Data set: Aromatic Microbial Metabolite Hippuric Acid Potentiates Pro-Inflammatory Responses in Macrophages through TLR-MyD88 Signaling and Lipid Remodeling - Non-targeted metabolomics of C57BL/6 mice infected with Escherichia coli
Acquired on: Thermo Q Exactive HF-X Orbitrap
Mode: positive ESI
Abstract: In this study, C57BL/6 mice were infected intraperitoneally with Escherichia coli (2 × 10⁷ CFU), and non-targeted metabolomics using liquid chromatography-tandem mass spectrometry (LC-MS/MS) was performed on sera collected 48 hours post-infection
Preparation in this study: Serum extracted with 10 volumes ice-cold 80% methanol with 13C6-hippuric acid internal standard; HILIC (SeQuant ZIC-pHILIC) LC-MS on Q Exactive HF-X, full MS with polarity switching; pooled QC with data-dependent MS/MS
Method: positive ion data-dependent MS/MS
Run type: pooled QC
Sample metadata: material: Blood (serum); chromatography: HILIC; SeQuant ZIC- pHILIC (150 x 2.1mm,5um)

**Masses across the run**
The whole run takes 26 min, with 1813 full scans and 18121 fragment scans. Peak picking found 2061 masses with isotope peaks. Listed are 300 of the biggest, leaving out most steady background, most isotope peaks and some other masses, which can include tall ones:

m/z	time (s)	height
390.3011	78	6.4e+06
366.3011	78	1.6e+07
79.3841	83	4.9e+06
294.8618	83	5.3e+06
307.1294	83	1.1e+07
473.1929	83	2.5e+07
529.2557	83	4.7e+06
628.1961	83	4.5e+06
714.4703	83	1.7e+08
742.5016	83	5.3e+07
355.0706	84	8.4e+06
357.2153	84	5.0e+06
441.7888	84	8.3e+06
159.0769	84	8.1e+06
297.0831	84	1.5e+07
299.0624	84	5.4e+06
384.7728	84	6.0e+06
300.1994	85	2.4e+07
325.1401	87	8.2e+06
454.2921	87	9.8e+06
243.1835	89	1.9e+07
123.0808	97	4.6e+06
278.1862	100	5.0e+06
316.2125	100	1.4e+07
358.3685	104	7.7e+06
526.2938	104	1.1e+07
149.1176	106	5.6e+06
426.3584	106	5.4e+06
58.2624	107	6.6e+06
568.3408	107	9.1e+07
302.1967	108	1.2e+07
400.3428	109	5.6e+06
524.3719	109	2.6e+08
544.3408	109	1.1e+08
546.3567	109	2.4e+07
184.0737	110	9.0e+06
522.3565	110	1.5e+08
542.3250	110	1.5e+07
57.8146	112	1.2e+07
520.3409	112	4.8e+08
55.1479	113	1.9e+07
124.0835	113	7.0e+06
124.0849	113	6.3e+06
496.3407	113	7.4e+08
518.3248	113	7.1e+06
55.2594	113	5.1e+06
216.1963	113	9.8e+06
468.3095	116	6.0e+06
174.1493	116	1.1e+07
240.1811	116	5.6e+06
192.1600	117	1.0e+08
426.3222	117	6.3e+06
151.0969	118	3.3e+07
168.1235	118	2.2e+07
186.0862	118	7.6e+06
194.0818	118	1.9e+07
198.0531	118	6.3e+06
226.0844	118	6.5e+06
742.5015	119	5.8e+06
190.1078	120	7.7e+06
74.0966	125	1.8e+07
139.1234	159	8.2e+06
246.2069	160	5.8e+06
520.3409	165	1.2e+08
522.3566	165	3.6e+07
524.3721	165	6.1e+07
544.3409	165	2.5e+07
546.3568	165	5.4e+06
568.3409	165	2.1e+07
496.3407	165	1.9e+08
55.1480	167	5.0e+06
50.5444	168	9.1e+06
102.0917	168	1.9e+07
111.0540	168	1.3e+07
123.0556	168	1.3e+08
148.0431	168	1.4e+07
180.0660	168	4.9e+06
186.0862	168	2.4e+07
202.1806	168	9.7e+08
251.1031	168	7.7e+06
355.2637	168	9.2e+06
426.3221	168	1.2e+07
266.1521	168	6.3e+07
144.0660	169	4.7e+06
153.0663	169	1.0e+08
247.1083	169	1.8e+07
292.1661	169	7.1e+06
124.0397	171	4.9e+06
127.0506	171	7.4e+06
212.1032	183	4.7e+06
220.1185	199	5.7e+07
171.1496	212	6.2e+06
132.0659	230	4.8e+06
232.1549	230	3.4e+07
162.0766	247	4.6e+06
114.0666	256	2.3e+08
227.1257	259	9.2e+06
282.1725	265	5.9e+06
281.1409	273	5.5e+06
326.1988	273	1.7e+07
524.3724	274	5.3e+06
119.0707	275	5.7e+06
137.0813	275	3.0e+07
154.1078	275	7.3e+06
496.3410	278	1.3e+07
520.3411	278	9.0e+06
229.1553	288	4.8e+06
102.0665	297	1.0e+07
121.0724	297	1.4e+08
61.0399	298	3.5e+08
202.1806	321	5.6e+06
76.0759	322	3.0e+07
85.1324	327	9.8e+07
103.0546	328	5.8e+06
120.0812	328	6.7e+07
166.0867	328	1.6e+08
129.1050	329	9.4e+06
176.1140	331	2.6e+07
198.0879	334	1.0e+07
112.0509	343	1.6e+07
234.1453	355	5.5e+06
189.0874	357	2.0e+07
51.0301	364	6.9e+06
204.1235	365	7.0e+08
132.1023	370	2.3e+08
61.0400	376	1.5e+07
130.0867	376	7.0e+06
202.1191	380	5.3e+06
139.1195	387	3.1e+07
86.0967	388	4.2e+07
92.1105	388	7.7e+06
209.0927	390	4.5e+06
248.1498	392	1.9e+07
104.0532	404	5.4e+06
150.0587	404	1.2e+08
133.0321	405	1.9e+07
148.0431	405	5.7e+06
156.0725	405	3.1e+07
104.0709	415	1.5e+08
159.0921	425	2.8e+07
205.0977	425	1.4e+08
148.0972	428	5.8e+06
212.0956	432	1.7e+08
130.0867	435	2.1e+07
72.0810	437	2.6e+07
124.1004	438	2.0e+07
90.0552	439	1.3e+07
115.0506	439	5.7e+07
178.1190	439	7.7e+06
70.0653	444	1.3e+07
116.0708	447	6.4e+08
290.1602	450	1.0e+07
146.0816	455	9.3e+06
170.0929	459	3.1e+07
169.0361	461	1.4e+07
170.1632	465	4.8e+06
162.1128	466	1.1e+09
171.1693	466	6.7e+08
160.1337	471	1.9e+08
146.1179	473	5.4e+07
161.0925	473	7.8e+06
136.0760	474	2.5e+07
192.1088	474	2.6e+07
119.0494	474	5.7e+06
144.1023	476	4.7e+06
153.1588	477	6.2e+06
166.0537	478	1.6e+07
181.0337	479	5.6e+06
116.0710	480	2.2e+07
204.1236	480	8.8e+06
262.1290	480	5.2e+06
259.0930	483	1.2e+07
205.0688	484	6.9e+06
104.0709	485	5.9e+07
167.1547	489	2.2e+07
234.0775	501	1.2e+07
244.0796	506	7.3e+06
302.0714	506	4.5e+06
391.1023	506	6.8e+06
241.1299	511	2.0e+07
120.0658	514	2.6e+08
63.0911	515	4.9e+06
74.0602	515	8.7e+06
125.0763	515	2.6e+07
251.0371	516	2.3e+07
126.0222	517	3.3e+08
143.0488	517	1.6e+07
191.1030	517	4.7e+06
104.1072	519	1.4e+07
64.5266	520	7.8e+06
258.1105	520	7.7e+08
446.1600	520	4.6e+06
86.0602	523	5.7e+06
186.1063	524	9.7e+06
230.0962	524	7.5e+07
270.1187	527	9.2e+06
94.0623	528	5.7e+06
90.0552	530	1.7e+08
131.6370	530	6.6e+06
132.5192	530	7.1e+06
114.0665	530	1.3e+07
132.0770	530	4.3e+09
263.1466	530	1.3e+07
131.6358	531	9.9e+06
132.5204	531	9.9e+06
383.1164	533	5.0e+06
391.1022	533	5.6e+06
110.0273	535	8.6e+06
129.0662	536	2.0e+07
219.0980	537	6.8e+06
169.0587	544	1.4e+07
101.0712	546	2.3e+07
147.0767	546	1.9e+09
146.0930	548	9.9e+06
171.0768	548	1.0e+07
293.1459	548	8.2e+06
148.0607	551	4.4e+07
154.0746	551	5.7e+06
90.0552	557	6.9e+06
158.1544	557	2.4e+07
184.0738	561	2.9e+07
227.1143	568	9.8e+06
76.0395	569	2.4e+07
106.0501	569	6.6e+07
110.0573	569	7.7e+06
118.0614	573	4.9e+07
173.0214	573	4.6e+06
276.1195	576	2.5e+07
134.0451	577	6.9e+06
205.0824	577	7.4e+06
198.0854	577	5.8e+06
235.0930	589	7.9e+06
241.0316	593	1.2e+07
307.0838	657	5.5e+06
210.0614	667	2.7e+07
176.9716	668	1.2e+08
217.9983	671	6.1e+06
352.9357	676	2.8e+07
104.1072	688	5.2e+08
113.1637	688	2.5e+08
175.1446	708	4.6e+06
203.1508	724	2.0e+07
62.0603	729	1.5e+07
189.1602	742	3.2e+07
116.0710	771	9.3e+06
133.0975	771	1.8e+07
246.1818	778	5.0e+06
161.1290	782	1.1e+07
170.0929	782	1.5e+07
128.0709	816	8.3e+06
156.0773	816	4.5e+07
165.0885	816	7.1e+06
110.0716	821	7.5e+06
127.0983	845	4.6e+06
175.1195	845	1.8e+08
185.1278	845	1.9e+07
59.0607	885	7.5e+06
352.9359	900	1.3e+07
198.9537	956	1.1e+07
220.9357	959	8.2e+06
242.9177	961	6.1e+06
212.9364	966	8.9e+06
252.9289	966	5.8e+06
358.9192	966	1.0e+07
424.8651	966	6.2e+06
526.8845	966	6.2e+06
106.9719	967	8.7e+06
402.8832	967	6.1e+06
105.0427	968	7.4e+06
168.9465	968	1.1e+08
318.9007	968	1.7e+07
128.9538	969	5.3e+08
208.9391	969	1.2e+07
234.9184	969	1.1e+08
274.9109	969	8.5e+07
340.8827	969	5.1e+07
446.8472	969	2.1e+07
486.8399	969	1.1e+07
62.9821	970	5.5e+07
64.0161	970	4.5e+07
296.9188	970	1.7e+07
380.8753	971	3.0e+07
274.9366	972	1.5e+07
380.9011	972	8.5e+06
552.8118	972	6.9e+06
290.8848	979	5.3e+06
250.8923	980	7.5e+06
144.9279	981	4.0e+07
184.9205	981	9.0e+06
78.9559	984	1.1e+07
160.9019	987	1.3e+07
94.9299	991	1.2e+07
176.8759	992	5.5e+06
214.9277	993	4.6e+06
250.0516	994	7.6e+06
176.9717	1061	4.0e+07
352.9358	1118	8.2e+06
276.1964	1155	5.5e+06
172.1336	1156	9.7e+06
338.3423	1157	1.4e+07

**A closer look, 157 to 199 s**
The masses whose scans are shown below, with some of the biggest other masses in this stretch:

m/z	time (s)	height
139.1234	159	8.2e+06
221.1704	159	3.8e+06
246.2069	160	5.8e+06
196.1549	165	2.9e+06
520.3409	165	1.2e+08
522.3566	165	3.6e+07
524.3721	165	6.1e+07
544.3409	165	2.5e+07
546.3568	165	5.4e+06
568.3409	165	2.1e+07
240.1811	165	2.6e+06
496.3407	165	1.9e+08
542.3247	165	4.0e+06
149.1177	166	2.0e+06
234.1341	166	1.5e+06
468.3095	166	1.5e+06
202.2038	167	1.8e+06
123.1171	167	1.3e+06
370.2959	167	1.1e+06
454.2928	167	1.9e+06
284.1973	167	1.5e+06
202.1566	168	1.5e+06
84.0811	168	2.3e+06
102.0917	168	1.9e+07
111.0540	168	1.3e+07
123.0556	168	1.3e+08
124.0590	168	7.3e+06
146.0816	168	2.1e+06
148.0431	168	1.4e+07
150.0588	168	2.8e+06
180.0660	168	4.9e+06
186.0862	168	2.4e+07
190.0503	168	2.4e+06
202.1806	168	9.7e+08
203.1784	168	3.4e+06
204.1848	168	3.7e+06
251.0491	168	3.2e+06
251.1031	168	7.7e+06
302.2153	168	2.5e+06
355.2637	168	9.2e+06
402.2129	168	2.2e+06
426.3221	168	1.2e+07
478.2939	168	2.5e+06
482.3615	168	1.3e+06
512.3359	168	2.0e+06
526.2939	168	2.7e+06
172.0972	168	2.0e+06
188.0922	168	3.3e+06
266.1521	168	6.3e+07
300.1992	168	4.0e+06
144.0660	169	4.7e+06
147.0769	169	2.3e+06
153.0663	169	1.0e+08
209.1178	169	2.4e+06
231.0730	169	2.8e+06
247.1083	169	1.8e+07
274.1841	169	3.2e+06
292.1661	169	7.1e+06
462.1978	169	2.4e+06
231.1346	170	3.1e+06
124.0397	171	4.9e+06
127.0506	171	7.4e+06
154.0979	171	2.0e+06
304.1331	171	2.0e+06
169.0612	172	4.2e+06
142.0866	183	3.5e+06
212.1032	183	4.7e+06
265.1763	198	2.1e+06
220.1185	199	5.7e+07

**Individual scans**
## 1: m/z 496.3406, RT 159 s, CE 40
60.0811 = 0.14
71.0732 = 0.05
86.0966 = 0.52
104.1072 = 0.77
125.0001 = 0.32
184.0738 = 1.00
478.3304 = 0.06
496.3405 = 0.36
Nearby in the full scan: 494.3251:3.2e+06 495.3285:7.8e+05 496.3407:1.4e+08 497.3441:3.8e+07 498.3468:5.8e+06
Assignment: [M+H]+ of LPC 16:0, C24H50NO7P (rule-based lipid annotation).
Peak formulas, by exact mass: 496.3405 = C24H51NO7P+ (precursor); 478.3304 = C24H49NO6P+ (H2O lost); 184.0738 = C5H15NO4P+; 125.0001 = C2H6O4P+; 104.1072 = C5H14NO+; 86.0966 = C5H12N+; 60.0811 = C3H10N+

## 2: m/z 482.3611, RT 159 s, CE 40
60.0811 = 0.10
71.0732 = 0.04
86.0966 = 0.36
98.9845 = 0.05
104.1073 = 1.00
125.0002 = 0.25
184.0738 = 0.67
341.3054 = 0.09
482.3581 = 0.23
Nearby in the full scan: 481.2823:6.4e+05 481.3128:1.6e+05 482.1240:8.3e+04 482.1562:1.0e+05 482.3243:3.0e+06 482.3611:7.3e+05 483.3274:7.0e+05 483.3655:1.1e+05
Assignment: C24H53NO6P+; most likely C24H52NO6P as [M+H]+. No structure assigned. (p = 0.94) Likely class: Glycerophospholipids. The spectrum may be mixed.
Peak formulas, by exact mass: 482.3581 = C24H53NO6P+ (precursor); 341.3054 = C21H41O3+; 184.0738 = C5H15NO4P+; 125.0002 = C2H6O4P+; 104.1073 = C5H14NO+; 98.9845 = H4O4P+; 86.0966 = C5H12N+; 60.0811 = C3H10N+

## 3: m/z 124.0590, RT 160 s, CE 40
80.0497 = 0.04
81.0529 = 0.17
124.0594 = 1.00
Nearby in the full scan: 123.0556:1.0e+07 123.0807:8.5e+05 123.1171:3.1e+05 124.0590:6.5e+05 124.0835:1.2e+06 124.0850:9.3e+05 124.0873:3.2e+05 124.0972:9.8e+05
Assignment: The ion is C6H7N2O+. What was isolated is the M+1 isotope of that ion. The spectrum may be mixed.

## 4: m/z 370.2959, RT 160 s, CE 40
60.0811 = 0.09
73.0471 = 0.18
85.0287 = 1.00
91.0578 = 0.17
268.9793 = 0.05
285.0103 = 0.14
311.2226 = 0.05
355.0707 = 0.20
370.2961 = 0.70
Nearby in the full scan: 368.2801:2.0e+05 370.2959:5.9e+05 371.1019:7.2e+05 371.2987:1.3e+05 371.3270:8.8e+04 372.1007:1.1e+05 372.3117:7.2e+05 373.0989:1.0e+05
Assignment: Lipid: CAR 14:1 (C21H39NO4, [M+H]+).
Peak formulas, by exact mass: 370.2961 = C21H40NO4+ (precursor); 311.2226 = C18H31O4+ (C3H9N lost); 85.0287 = C4H5O2+; 60.0811 = C3H10N+

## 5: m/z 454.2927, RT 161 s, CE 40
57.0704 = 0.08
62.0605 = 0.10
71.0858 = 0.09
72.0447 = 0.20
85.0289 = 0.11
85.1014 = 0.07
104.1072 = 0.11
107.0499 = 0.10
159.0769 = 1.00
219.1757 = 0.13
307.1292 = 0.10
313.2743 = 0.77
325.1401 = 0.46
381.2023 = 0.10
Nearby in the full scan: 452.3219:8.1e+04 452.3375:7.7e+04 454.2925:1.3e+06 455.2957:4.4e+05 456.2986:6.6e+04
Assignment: LPE 16:0, C21H44NO7P, [M+H]+; lysophosphatidylethanolamine by its class-specific fragments.
Peak formulas, by exact mass: 313.2743 = C19H37O3+ (C2H8NO4P lost); 219.1757 = C15H23O+; 107.0499 = C7H7O+; 85.1014 = C6H13+; 85.0289 = C4H5O2+; 72.0447 = C3H6NO+; 71.0858 = C5H11+; 62.0605 = C2H8NO+; 57.0704 = C4H9+

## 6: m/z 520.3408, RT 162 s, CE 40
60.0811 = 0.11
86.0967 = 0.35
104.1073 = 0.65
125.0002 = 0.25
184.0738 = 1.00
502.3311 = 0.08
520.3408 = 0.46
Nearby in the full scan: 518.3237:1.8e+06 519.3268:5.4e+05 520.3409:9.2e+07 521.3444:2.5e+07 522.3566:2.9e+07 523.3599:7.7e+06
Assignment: Fragments are those of a lysophosphatidylcholine. Mass fits LPC 18:2, C26H50NO7P, as [M+H]+.
Peak formulas, by exact mass: 520.3408 = C26H51NO7P+ (precursor); 502.3311 = C26H49NO6P+ (H2O lost); 184.0738 = C5H15NO4P+; 125.0002 = C2H6O4P+; 104.1073 = C5H14NO+; 86.0967 = C5H12N+; 60.0811 = C3H10N+

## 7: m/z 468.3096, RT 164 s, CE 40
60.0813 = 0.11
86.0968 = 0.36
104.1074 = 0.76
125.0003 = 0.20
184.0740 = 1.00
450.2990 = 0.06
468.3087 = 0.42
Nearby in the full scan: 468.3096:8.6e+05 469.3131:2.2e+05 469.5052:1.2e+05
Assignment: LPC 14:0, C22H46NO7P, [M+H]+; lysophosphatidylcholine by its class-specific fragments.
Peak formulas, by exact mass: 468.3087 = C22H47NO7P+ (precursor); 450.2990 = C22H45NO6P+ (H2O lost); 184.0740 = C5H15NO4P+; 125.0003 = C2H6O4P+; 104.1074 = C5H14NO+; 86.0968 = C5H12N+; 60.0813 = C3H10N+

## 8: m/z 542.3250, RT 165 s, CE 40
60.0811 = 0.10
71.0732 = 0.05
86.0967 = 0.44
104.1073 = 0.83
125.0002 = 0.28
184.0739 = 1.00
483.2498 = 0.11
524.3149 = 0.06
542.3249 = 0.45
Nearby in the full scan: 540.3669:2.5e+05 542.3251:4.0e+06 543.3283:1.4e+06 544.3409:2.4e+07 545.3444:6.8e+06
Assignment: Appears at about the same time as scan 6, and together they fit one molecule, C26H50NO7P, as [M+H]+ there and [M+Na]+ here. Without that clue: Probably LPC 20:5, C28H48NO7P, as [M+H]+. (p = 0.80).
Peak formulas, by exact mass: 542.3249 = C28H49NO7P+ (precursor); 524.3149 = C28H47NO6P+ (H2O lost); 184.0739 = C5H15NO4P+; 125.0002 = C2H6O4P+; 104.1073 = C5H14NO+; 86.0967 = C5H12N+; 60.0811 = C3H10N+

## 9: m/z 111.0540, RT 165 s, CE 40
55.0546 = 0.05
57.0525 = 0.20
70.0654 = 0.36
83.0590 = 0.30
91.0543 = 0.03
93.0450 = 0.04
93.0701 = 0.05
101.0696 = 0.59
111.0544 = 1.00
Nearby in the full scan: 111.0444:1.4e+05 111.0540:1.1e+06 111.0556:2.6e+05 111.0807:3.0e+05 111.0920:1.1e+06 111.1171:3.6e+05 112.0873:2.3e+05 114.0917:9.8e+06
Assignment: Precursor loses CO to 83.0590. Low-mass fragments fit 93.0450 C5H5N2+, 55.0546 C4H7+. No confident formula. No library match. The spectrum may be mixed.

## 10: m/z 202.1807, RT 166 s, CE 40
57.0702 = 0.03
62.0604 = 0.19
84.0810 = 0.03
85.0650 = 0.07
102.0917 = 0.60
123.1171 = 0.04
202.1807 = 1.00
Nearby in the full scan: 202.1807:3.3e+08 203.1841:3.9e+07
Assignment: Level 2: 4-Hydroxy-1-(2-hydroxyethyl)-2,2,6,6-tetramethylpiperidine | C11H23NO2 | [M+H]+ | CC1(C)CC(O)CC(C)(C)N1CCO.
Peak formulas, by exact mass: 202.1807 = C11H24NO2+ (precursor); 123.1171 = C9H15+; 102.0917 = C5H12NO+ (C6H12O lost); 85.0650 = C5H9O+ (C6H15NO lost); 84.0810 = C5H10N+ tetrahydropyridinium (piperidine type); 62.0604 = C2H8NO+ (C9H16O lost); 57.0702 = C4H9+ (C7H15NO2 lost)

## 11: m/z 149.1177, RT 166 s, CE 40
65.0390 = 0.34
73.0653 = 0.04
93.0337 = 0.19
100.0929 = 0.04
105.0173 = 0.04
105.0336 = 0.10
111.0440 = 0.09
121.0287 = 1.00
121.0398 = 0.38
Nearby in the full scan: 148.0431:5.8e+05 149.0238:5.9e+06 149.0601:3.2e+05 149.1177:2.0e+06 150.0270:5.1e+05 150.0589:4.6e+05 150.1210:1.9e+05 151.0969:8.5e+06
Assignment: Ion formula probably C7H17O3+. The spectrum may be mixed.

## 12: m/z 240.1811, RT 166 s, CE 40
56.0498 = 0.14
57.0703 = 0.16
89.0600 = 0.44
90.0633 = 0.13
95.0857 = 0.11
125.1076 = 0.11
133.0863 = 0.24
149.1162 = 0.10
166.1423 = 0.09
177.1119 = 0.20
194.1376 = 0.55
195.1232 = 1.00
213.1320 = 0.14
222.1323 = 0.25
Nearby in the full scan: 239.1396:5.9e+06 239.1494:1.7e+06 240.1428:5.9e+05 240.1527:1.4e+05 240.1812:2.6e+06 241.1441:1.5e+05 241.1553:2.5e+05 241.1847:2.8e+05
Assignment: Ion formula probably C10H26NO5+. This spectrum alone may not be enough to confirm it. (p = 0.82).
Peak formulas, by exact mass: 195.1232 = C8H19O5+ (C2H7N lost); 177.1119 = C8H17O4+; 95.0857 = C7H11+; 89.0600 = C4H9O2+; 57.0703 = C4H9+
Structure candidates for C10H22O5 [M+NH4]+, most likely first: 0.36 3,6,9,12-Tetraoxatetradecan-1-ol, CCOCCOCCOCCOCCO; 0.64 not listed

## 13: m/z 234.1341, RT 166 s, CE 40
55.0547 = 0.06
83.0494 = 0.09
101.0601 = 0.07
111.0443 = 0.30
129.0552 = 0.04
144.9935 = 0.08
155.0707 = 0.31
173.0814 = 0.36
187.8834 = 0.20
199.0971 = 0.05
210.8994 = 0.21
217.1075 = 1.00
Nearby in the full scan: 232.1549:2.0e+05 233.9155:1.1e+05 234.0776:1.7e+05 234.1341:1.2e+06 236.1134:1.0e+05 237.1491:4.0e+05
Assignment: [M+NH4]+ of C10H16O5; probably Lactone G (AA-DEG), O=C1CCCCC(=O)OCCOCCO1 or a near isomer. (p = 0.81).
Peak formulas, by exact mass: 217.1075 = C10H17O5+ (NH3 lost); 199.0971 = C10H15O4+ (H2O + NH3 lost); 173.0814 = C8H13O4+ (C2H7NO lost); 155.0707 = C8H11O3+; 129.0552 = C6H9O3+ (C4H11NO2 lost); 111.0443 = C6H7O2+; 101.0601 = C5H9O2+ (C5H11NO3 lost); 83.0494 = C5H7O+ (C5H13NO4 lost); 55.0547 = C4H7+ (C6H13NO5 lost)
Structure candidates for C10H16O5 [M+NH4]+, most likely first: 0.42 Lactone G (AA-DEG), O=C1CCCCC(=O)OCCOCCO1; 0.58 not listed

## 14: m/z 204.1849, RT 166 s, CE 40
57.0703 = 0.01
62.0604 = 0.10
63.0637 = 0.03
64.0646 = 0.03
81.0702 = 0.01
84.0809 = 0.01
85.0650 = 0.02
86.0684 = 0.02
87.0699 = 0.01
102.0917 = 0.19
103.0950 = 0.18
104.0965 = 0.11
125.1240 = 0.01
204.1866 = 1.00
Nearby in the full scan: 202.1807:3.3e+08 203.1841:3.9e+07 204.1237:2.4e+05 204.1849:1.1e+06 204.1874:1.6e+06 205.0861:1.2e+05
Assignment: No confident formula. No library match.

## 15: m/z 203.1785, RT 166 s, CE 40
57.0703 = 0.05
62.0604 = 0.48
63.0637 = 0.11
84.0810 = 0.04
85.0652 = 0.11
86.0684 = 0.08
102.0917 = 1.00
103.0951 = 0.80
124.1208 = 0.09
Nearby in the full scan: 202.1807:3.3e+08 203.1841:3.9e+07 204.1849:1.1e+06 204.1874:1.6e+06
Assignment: The ion at 102.0917 would be the monomer if this is a proton-bound dimer. No confident formula. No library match. The spectrum may be mixed.

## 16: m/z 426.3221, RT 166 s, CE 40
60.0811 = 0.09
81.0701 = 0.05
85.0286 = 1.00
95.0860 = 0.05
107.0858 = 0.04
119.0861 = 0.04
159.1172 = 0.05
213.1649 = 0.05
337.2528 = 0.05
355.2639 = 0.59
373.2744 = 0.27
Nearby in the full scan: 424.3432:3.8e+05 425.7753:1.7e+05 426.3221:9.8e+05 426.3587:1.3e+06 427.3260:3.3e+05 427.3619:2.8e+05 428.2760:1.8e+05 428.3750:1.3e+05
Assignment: The ion is C24H44NO5+. (p = 1.00).
Peak formulas, by exact mass: 373.2744 = C24H37O3+ (2 H2O + NH3 lost); 355.2639 = C24H35O2+; 337.2528 = C24H33O+; 213.1649 = C16H21+; 159.1172 = C12H15+; 119.0861 = C9H11+; 107.0858 = C8H11+; 95.0860 = C7H11+; 85.0286 = C4H5O2+; 81.0701 = C6H9+

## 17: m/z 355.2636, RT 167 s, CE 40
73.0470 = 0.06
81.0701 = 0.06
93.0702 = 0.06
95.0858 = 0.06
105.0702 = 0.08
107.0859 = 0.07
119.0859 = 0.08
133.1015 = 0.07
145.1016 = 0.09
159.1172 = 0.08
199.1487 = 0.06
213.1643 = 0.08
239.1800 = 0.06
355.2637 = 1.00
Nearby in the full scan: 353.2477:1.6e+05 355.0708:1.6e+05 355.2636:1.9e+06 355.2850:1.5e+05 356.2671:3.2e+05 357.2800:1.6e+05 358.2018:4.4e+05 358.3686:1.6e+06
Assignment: The ion is C24H35O2+. Possibly formed in the source. (p = 1.00).
Peak formulas, by exact mass: 355.2637 = C24H35O2+ (precursor); 239.1800 = C18H23+ (C6H12O2 lost); 213.1643 = C16H21+ (C8H14O2 lost); 199.1487 = C15H19+ (C9H16O2 lost); 159.1172 = C12H15+ (C12H20O2 lost); 145.1016 = C11H13+; 133.1015 = C10H13+; 119.0859 = C9H11+; 107.0859 = C8H11+; 105.0702 = C8H9+; 95.0858 = C7H11+; 93.0702 = C7H9+; 81.0701 = C6H9+

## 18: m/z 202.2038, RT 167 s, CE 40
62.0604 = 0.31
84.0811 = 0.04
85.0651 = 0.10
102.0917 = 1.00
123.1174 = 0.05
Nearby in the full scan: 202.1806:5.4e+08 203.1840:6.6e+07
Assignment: No confident formula. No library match. The spectrum may be mixed.

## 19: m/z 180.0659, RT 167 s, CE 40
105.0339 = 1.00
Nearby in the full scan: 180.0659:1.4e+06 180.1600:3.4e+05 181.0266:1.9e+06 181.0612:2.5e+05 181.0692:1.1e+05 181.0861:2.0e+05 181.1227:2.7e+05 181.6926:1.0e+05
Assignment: The ion is C9H10NO3+. (p = 1.00). Likely class: Benzene and substituted derivatives.
Peak formulas, by exact mass: 105.0339 = C7H5O+ (C2H5NO2 lost)

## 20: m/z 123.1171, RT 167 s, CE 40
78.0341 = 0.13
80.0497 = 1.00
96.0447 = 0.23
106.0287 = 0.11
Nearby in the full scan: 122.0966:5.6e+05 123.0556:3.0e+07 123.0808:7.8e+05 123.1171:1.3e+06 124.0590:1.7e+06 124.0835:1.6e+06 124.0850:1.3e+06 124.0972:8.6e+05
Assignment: Ion formula probably C9H15+. Possibly formed in the source. The spectrum may be mixed.

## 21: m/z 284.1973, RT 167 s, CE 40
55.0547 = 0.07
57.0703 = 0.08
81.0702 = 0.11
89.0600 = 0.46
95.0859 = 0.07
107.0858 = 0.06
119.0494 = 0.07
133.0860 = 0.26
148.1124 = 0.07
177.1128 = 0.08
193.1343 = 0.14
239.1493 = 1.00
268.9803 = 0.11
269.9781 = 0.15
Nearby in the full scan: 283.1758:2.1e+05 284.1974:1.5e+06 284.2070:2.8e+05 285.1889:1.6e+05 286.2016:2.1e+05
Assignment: Ion formula probably C14H26N3O3+. This spectrum alone may not be enough to confirm it.

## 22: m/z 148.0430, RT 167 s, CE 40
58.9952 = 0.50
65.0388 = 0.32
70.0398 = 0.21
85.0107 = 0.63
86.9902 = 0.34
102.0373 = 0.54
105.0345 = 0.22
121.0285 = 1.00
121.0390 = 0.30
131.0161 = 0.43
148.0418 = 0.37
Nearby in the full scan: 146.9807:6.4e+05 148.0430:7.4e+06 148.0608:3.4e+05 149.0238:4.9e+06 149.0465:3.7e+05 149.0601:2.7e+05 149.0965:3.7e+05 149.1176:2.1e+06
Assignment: The ion is C5H10NO2S+. (p = 0.98).
Peak formulas, by exact mass: 148.0418 = C5H10NO2S+ (precursor); 131.0161 = C5H7O2S+ (NH3 lost); 102.0373 = C4H8NS+ (CH2O2 lost); 86.9902 = C3H3OS+ (C2H7NO lost); 85.0107 = C4H5S+ (CH5NO2 lost); 65.0388 = C5H5+; 58.9952 = C2H3S+ (C3H7NO2 lost)
Structure candidates for C5H9NO2S [M+H]+, most likely first: 0.12 thiomorpholine-3-carboxylic acid, O=C(O)C1CSCCN1; 0.05 S-Vinylcysteine, C=CSCC(N)C(=O)O; 0.04 4-aminothiolane-2-carboxylic acid, NC1CSC(C(=O)O)C1; 0.79 not listed

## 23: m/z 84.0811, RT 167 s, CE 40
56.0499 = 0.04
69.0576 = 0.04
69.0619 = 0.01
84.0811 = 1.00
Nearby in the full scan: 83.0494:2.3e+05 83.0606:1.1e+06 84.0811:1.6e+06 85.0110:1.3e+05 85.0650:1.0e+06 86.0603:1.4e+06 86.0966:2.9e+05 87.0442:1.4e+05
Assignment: C5H10N+; most likely C5H9N as [M+H]+. No structure assigned. (p = 0.73).
Peak formulas, by exact mass: 84.0811 = C5H10N+ (precursor); 56.0499 = C3H6N+ (C2H4 lost)
Structure candidates for C5H9N [M+H]+, most likely first: 0.20 pent-1-en-3-imine, C=CC(=N)CC; 0.11 N,2-dimethylcycloprop-2-en-1-amine, CNC1C=C1C; 0.07 2-ethylcyclopropan-1-imine, CCC1CC1=N; 0.04 Tetrahydropyridine, C1=CNCCC1; 0.58 not listed

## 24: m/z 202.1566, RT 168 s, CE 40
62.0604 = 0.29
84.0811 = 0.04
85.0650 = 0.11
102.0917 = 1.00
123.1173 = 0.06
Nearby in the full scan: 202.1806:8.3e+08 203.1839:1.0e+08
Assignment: Ion formula probably C9H20N3O2+. (p = 0.53) The spectrum may be mixed.
Peak formulas, by exact mass: 102.0917 = C5H12NO+ (C4H8N2O lost); 85.0650 = C5H9O+ (C4H11N3O lost); 84.0811 = C5H10N+ (C4H10N2O2 lost); 62.0604 = C2H8NO+ (C7H12N2O lost)

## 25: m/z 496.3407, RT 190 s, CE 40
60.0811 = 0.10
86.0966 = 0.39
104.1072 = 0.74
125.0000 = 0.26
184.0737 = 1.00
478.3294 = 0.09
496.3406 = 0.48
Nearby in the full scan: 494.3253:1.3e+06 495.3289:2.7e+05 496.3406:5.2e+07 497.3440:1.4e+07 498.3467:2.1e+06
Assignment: LPC 16:0, C24H50NO7P, [M+H]+; lysophosphatidylcholine by its class-specific fragments.
Peak formulas, by exact mass: 496.3406 = C24H51NO7P+ (precursor); 478.3294 = C24H49NO6P+ (H2O lost); 184.0737 = C5H15NO4P+; 125.0000 = C2H6O4P+; 104.1072 = C5H14NO+; 86.0966 = C5H12N+; 60.0811 = C3H10N+

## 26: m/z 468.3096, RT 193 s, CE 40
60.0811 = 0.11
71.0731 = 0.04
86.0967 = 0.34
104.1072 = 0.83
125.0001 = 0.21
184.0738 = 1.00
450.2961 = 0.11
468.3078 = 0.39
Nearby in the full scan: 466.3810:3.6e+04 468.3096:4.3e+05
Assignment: Lipid: LPC 14:0 (C22H46NO7P, [M+H]+).
Peak formulas, by exact mass: 468.3078 = C22H47NO7P+ (precursor); 184.0738 = C5H15NO4P+; 125.0001 = C2H6O4P+; 104.1072 = C5H14NO+; 86.0967 = C5H12N+; 60.0811 = C3H10N+

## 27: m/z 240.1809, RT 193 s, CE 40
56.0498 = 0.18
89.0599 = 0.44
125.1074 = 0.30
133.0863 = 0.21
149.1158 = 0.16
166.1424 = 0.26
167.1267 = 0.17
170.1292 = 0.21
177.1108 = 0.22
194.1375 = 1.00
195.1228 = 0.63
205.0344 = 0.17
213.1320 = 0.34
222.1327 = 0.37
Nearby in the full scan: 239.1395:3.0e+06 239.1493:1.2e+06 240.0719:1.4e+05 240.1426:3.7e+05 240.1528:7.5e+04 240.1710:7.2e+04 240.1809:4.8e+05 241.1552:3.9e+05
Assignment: Ion formula probably C10H26NO5+. This spectrum alone may not be enough to confirm it. The spectrum may be mixed.

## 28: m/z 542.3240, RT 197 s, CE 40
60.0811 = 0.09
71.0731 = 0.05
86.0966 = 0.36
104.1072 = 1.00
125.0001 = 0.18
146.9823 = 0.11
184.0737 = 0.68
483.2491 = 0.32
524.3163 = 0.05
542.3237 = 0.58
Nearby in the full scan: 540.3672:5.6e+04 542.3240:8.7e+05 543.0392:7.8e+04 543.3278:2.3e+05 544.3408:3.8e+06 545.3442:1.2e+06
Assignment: This mass peaks at the same time as that of scan 6, and the two masses fit one molecule, C26H50NO7P, as [M+H]+ there and [M+Na]+ here. From this scan alone: Probably LPC 20:5, C28H48NO7P, as [M+H]+. (p = 0.78).
Peak formulas, by exact mass: 542.3237 = C28H49NO7P+ (precursor); 524.3163 = C28H47NO6P+ (H2O lost); 184.0737 = C5H15NO4P+; 125.0001 = C2H6O4P+; 104.1072 = C5H14NO+; 86.0966 = C5H12N+; 60.0811 = C3H10N+

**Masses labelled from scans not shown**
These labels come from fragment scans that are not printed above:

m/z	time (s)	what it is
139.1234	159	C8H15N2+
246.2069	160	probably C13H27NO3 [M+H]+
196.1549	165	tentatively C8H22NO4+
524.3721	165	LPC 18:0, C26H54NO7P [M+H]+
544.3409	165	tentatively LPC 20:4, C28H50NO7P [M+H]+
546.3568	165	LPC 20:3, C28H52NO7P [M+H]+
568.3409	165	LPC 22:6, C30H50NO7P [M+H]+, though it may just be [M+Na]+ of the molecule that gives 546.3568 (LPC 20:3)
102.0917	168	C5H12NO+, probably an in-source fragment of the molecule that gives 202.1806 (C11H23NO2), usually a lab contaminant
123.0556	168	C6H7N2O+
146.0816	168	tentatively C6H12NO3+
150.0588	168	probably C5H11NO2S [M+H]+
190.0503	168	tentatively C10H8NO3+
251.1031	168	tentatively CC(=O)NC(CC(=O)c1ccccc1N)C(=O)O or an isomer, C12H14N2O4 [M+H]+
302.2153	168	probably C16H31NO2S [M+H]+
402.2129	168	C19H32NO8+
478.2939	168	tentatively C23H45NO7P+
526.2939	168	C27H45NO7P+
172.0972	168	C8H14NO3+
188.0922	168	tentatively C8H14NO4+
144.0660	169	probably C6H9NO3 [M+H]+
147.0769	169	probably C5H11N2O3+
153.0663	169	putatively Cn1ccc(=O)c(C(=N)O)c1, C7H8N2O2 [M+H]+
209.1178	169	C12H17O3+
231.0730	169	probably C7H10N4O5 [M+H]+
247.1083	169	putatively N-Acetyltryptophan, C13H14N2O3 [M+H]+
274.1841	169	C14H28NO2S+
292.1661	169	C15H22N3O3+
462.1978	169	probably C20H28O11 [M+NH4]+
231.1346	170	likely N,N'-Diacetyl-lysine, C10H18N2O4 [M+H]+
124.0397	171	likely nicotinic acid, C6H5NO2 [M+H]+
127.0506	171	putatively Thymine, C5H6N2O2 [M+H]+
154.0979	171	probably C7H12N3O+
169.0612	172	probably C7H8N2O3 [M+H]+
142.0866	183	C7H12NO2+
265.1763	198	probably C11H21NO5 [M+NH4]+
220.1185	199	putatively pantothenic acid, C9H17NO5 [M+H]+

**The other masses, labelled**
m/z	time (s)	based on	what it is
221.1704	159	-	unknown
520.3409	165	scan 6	LPC 18:2, C26H50NO7P [M+H]+
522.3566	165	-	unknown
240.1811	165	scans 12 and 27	tentatively C10H26NO5+
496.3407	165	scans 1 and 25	LPC 16:0, C24H50NO7P [M+H]+
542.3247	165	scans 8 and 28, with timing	likely LPC 20:5, C28H48NO7P [M+H]+, though it may just be [M+Na]+ of the molecule that gives 520.3409 (LPC 18:2)
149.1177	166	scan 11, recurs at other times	tentatively C7H17O3+ (the spectrum may be mixed) (perhaps background, or a peak's tail)
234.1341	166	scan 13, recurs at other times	likely Lactone G (AA-DEG) or an isomer, C10H16O5 [M+NH4]+, usually a lab contaminant (perhaps background, or a peak's tail)
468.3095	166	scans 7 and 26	LPC 14:0, C22H46NO7P [M+H]+
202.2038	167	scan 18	unknown
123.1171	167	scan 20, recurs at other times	tentatively C9H15+ (the spectrum may be mixed) (perhaps background, or a peak's tail)
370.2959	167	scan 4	CAR 14:1, C21H39NO4 [M+H]+
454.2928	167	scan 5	LPE 16:0, C21H44NO7P [M+H]+
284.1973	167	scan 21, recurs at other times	tentatively C14H26N3O3+ (perhaps background, or a peak's tail)
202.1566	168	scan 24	tentatively C9H20N3O2+ (the spectrum may be mixed)
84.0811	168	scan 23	probably C5H9N [M+H]+
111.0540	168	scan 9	unknown
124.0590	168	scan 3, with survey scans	probably an isotope peak of 123.0556
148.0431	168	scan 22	C5H10NO2S+
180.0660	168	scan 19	C9H10NO3+
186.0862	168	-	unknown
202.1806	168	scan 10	putatively 4-Hydroxy-1-(2-hydroxyethyl)-2,2,6,6-tetramethylpiperidine, C11H23NO2 [M+H]+, usually a lab contaminant
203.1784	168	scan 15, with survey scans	probably an isotope peak of 202.1806
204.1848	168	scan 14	unknown
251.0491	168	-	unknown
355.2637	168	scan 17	C24H35O2+
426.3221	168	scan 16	C24H44NO5+
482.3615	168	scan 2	probably C24H52NO6P [M+H]+ (the spectrum may be mixed)
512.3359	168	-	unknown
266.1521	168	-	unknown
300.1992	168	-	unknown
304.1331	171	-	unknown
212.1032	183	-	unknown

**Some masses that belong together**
- At 168 s, 2 masses probably come from one molecule, putatively 4-Hydroxy-1-(2-hydroxyethyl)-2,2,6,6-tetramethylpiperidine (C11H23NO2), usually a lab contaminant: 202.1806 [M+H]+ and 102.0917 fragment.